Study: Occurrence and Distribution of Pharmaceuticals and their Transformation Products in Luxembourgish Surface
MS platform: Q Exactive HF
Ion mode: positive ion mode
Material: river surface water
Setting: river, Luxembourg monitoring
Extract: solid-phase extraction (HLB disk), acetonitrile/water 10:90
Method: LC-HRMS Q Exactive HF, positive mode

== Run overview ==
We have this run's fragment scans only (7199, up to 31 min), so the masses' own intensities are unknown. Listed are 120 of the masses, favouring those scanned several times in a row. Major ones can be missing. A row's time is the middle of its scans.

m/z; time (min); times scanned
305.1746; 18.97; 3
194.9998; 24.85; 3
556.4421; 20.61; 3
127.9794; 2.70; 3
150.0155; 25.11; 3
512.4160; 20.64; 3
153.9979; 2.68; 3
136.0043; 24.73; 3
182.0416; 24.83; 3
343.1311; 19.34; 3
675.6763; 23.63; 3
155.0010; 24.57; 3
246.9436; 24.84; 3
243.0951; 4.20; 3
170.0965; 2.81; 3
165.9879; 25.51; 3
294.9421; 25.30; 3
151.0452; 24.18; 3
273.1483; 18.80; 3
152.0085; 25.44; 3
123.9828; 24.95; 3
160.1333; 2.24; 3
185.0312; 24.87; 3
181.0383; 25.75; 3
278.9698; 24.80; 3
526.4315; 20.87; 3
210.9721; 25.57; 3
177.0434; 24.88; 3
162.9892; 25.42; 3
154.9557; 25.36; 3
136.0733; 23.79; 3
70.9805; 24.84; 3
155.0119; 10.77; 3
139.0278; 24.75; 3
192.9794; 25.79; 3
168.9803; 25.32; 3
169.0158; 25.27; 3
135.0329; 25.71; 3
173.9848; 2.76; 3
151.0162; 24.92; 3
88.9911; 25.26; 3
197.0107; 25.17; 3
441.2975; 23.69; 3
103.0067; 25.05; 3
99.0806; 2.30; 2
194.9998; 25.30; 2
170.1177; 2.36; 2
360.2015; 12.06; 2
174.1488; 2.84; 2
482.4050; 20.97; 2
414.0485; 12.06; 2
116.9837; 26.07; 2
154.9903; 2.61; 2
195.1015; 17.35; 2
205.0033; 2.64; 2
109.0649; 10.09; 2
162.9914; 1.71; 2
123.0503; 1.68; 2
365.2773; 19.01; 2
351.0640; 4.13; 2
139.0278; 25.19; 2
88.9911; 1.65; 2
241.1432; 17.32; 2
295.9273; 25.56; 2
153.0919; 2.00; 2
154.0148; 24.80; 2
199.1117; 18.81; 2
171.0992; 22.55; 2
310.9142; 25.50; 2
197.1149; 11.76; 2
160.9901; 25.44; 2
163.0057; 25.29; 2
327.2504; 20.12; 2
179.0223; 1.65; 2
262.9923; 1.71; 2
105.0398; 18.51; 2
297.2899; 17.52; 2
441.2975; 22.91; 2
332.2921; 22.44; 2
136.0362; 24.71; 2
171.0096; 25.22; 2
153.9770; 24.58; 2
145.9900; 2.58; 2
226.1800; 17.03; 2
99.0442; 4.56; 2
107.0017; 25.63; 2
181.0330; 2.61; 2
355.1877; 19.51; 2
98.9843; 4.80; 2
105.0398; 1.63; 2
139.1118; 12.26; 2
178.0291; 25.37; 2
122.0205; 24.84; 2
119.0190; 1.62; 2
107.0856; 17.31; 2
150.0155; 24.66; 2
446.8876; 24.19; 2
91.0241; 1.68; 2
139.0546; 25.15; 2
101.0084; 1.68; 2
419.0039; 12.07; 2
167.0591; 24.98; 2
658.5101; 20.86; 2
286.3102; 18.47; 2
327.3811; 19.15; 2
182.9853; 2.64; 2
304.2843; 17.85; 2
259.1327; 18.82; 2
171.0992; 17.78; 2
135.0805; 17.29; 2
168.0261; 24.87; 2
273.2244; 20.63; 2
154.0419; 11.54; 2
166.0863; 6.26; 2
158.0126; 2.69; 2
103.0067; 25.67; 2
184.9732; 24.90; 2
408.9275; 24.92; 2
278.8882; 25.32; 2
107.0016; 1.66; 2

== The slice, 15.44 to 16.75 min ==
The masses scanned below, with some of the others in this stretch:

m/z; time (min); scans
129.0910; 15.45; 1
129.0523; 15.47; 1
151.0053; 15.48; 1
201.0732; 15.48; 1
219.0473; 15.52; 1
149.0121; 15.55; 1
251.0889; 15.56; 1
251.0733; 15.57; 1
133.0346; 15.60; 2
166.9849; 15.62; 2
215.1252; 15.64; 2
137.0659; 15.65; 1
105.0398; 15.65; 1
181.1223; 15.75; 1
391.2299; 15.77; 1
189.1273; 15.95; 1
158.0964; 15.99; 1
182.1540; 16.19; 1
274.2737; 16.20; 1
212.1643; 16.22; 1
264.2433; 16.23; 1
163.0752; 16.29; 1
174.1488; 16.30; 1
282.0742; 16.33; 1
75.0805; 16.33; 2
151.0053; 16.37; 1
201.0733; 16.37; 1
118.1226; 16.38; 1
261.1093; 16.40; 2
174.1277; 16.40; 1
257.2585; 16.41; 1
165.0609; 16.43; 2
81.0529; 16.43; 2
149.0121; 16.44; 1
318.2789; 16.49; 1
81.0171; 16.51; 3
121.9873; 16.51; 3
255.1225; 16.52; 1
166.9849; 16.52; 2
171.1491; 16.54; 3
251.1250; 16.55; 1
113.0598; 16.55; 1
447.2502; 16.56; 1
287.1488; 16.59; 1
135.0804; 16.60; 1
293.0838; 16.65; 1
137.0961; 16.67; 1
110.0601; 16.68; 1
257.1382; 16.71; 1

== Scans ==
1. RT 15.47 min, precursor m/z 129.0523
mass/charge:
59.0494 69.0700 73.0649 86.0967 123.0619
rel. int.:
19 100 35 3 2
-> Best ion formula, uncertain: C4H10NaO3+. This ion alone may not settle the call.

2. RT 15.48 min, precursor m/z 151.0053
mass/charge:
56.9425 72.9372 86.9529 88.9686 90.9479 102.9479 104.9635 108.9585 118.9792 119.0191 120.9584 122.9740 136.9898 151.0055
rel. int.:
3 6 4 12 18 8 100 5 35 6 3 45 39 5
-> Likely inorganic or metal-containing ion. (p = 0.80)

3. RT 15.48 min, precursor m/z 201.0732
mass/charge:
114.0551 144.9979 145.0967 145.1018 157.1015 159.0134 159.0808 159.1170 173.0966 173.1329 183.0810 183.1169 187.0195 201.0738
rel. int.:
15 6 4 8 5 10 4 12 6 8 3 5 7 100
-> Best ion formula, uncertain: C7H14NaO5+. This ion alone may not settle the call.

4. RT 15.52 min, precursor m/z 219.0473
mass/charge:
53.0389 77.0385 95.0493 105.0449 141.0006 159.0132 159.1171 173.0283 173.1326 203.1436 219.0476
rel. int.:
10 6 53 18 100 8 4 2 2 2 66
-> Composition C12H11O2S+; not identified further. (p = 1.00).
Peaks: 219.0476: C12H11O2S+ precursor | 141.0006: C6H5O2S+ | 95.0493: C6H7O+ | 77.0385: C6H5+ | 53.0389: C4H5+

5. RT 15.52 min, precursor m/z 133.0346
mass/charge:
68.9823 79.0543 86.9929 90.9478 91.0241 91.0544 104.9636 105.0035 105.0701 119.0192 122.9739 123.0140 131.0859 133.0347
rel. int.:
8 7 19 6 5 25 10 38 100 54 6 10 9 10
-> Reads as magnesium adduct ion (MgC3H9O4+). (p = 0.83)

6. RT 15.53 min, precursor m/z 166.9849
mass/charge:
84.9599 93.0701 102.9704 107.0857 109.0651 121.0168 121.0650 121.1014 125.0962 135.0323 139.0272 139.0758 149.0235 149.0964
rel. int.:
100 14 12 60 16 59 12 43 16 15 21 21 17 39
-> Unassigned.

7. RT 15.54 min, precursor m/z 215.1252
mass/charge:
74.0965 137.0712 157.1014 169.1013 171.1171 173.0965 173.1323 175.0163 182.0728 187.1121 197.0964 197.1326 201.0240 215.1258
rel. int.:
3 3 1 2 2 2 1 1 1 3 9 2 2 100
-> By mass alone: 74.0965 C4H12N+.

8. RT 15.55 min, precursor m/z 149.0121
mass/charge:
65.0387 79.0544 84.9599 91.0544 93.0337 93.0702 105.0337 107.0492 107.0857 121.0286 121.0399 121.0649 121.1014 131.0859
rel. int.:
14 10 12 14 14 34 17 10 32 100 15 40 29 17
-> Unassigned.

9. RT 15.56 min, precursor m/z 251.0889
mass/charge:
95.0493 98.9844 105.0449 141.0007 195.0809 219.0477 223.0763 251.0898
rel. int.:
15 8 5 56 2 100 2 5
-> Best ion formula, uncertain: C11H16NaO5+. This ion alone may not settle the call. Some main peaks are unassigned, so the spectrum may be mixed.

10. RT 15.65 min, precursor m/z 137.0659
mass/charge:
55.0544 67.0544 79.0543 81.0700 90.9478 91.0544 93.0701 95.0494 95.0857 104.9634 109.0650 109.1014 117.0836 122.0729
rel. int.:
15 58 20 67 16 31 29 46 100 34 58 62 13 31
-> No annotation.

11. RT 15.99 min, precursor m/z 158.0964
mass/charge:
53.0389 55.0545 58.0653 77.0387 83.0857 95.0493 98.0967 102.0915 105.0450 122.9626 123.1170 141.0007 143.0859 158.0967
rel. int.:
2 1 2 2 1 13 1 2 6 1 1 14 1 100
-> By mass alone: 143.0859 C11H11+, 77.0387 C6H5+, 53.0389 C4H5+.

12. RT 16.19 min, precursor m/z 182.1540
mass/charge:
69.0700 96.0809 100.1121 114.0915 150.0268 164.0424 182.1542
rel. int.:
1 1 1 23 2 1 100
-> C11H20NO+; most likely C11H19NO as [M+H]+. No structure assigned. (p = 0.93).
Peaks: 182.1542: C11H20NO+ precursor | 114.0915: C6H12NO+ | 96.0809: C6H10N+ | 69.0700: C5H9+
Possible structures for C11H19NO [M+H]+ (probability): 1-cyclopentylazepan-2-one, O=C1CCCCCN1C1CCCC1 10% | N-cyclopentylcyclopentanecarboxamide, O=C(NC1CCCC1)C1CCCC1 5% | not listed 85%

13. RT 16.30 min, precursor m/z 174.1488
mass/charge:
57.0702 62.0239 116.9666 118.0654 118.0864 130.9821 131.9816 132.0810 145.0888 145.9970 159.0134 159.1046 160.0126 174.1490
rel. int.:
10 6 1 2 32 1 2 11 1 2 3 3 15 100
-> C9H20NO2+; most likely C9H19NO2 as [M+H]+. No structure assigned. (p = 0.95).
Peaks: 174.1490: C9H20NO2+ precursor | 118.0864: C5H12NO2+ | 62.0239: CH4NO2+ | 57.0702: C4H9+

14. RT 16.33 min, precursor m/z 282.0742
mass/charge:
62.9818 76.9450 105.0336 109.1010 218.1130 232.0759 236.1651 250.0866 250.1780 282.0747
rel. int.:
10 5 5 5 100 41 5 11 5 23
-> Ranked ion formulas (unconfirmed): C8H16N3O6S+ 0.08.

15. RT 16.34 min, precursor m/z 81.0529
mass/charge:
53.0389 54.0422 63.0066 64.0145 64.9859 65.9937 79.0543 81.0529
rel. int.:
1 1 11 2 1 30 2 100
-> Best ion formula, uncertain: C5H6N+. The selected precursor is its M+1 isotope peak.

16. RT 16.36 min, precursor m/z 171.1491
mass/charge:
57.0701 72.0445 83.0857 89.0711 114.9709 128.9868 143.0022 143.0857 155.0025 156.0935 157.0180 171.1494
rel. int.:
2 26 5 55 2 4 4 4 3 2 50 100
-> Tentatively 3-Cyclohexyl-1,1-dimethylurea, CN(C)C(=O)NC1CCCCC1 (C9H18N2O, [M+H]+). (p = 0.53).
Peaks: 171.1494: C9H19N2O+ precursor | 89.0711: C3H9N2O+ | 83.0857: C6H11+ | 72.0445: C3H6NO+
Possible structures for C9H18N2O [M+H]+ (probability): 3-Cyclohexyl-1,1-dimethylurea, CN(C)C(=O)NC1CCCCC1 53% | not listed 47%

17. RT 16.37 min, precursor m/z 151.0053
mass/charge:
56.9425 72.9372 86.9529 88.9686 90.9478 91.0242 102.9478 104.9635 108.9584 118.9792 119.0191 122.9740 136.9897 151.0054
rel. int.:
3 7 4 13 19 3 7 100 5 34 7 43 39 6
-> Likely inorganic or metal-containing ion. (p = 0.80)

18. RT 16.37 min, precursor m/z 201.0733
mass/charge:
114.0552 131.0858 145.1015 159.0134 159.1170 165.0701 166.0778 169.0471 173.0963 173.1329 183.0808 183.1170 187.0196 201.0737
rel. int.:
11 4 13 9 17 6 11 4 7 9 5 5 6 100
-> Losses from the precursor: CH4O to 169.0471.

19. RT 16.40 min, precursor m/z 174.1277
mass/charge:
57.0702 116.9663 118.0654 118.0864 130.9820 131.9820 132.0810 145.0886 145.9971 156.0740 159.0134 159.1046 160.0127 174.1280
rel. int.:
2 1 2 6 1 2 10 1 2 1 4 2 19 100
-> Composition C12H16N+; not identified further.

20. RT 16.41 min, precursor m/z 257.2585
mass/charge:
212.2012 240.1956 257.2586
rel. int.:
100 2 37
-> [M+H]+ of C15H32N2O, probably N-[3-(dimethylamino)propyl]decanamide, CCCCCCCCCC(=O)NCCCN(C)C. (p = 0.77).
Peaks: 257.2586: C15H33N2O+ precursor | 212.2012: C13H26NO+
Possible structures for C15H32N2O [M+H]+ (probability): N-[3-(dimethylamino)propyl]decanamide, CCCCCCCCCC(=O)NCCCN(C)C 77% | not listed 23%

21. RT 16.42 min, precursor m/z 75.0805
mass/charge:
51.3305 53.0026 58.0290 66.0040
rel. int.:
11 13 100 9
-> C4H11O+; most likely C4H10O as [M+H]+. No structure assigned.

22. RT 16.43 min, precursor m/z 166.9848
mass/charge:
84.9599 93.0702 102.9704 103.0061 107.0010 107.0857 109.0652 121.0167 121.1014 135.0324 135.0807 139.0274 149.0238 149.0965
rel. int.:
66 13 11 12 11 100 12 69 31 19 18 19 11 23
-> Unknown.

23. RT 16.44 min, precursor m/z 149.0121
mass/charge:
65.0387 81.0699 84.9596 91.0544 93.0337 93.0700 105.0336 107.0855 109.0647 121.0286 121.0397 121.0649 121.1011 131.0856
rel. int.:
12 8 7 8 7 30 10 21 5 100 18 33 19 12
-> Unassigned.

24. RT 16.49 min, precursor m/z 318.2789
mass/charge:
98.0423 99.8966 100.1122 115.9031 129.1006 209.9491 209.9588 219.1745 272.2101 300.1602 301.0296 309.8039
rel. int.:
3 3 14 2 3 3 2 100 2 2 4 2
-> Composition C21H36NO+; not identified further. This scan alone may not settle the call. (p = 0.97).
Peaks: 219.1745: C15H23O+ | 100.1122: C6H14N+

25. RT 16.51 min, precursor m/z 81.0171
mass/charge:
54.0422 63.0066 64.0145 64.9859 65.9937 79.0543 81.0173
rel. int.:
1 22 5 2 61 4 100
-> Losses from the precursor: H2O to 63.0066.

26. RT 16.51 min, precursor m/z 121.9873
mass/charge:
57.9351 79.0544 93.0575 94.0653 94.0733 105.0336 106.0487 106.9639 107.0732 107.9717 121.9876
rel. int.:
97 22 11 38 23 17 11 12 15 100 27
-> No annotation.

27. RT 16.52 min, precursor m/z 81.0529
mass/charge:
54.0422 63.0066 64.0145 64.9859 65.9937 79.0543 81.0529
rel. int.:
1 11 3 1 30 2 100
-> Best ion formula, uncertain: C5H6N+. The selected precursor is its M+1 isotope peak.

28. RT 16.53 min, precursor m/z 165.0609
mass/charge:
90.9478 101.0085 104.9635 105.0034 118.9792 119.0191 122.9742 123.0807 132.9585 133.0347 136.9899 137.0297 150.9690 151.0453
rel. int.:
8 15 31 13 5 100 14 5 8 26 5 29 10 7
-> Reads as magnesium adduct ion (MgC4H13O5+). (p = 0.79)

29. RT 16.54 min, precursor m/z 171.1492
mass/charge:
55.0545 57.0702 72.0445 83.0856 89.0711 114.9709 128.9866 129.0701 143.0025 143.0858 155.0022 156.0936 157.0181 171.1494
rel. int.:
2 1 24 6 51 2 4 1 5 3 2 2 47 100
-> Tentatively 3-Cyclohexyl-1,1-dimethylurea, CN(C)C(=O)NC1CCCCC1 (C9H18N2O, [M+H]+). (p = 0.53).
Peaks: 171.1494: C9H19N2O+ precursor | 89.0711: C3H9N2O+ | 83.0856: C6H11+ | 72.0445: C3H6NO+
Possible structures for C9H18N2O [M+H]+ (probability): 3-Cyclohexyl-1,1-dimethylurea, CN(C)C(=O)NC1CCCCC1 53% | not listed 47%

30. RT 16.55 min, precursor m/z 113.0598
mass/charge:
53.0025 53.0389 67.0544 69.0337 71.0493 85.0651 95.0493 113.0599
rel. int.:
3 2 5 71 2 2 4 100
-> Composition C6H9O2+; not identified further. (p = 1.00).
Peaks: 113.0599: C6H9O2+ precursor | 95.0493: C6H7O+ | 69.0337: C4H5O+ | 67.0544: C5H7+

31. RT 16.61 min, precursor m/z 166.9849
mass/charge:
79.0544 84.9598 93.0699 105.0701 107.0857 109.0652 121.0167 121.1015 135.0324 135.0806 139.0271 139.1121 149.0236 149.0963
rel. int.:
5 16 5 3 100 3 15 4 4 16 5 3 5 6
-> Unknown.

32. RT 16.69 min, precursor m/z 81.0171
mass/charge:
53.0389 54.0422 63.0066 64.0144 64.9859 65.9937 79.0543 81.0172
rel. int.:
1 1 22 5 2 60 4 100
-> Losses from the precursor: H2O to 63.0066.

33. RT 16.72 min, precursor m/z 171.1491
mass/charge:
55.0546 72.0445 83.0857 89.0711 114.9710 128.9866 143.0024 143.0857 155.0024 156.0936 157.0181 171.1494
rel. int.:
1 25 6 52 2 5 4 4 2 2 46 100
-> Tentatively 3-Cyclohexyl-1,1-dimethylurea, CN(C)C(=O)NC1CCCCC1 (C9H18N2O, [M+H]+). (p = 0.53).
Peaks: 171.1494: C9H19N2O+ precursor | 89.0711: C3H9N2O+ | 83.0857: C6H11+ | 72.0445: C3H6NO+
Possible structures for C9H18N2O [M+H]+ (probability): 3-Cyclohexyl-1,1-dimethylurea, CN(C)C(=O)NC1CCCCC1 53% | not listed 47%

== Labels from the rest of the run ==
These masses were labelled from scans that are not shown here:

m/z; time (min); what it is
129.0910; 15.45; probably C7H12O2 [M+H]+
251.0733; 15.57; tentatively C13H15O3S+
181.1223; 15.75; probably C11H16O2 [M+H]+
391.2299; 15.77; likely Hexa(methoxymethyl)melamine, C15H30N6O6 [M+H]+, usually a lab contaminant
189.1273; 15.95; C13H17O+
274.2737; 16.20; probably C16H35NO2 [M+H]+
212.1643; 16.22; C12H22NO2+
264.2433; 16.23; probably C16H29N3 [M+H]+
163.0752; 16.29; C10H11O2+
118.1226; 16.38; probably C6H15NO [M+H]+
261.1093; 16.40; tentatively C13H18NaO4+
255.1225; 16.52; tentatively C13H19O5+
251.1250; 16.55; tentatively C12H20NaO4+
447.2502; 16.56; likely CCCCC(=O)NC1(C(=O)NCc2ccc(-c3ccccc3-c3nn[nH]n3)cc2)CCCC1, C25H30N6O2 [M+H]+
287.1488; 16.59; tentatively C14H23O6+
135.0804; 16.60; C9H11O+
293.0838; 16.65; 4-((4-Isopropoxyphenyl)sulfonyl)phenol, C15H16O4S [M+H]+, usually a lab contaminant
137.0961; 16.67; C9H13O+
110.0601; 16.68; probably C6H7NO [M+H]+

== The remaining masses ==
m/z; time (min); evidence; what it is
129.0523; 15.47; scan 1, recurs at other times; tentatively C4H10NaO3+ (perhaps background, or a peak's tail)
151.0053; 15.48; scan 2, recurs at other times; probably an inorganic or metal-containing ion (perhaps background, or a peak's tail)
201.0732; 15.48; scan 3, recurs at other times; tentatively C7H14NaO5+ (perhaps background, or a peak's tail)
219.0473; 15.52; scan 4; C12H11O2S+
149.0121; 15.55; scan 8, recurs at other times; unlabelled (perhaps background, or a peak's tail)
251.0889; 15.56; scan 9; tentatively C11H16NaO5+ (the spectrum may be mixed)
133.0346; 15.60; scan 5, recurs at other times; probably a magnesium adduct ion (perhaps background, or a peak's tail)
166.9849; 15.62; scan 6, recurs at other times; unlabelled (perhaps background, or a peak's tail)
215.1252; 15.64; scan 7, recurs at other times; unlabelled (perhaps background, or a peak's tail)
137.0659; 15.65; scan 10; unlabelled
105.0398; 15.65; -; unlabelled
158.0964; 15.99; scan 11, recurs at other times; unlabelled (perhaps background, or a peak's tail)
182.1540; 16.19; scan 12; probably C11H19NO [M+H]+
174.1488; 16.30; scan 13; probably C9H19NO2 [M+H]+
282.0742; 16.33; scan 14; unlabelled
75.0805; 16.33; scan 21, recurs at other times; probably C4H10O [M+H]+ (perhaps background, or a peak's tail)
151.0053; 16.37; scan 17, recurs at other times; probably an inorganic or metal-containing ion (perhaps background, or a peak's tail)
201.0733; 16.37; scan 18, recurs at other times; unlabelled (perhaps background, or a peak's tail)
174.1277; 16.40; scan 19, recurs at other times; probably C12H16N+ (perhaps background, or a peak's tail)
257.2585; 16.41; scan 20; likely N-[3-(dimethylamino)propyl]decanamide, C15H32N2O [M+H]+, usually a lab contaminant
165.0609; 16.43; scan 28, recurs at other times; probably a magnesium adduct ion (perhaps background, or a peak's tail)
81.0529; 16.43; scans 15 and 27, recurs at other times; perhaps an isotope peak of C5H6N+ (perhaps background, or a peak's tail)
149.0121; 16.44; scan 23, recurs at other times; unlabelled (perhaps background, or a peak's tail)
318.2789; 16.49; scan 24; probably C21H36NO+
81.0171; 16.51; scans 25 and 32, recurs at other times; unlabelled (perhaps background, or a peak's tail)
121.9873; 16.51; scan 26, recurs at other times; unlabelled (perhaps background, or a peak's tail)
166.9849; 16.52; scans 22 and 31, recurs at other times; unlabelled (perhaps background, or a peak's tail)
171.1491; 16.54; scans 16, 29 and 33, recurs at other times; tentatively 3-Cyclohexyl-1,1-dimethylurea, C9H18N2O [M+H]+ (perhaps background, or a peak's tail)
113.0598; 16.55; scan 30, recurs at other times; C6H9O2+ (perhaps background, or a peak's tail)
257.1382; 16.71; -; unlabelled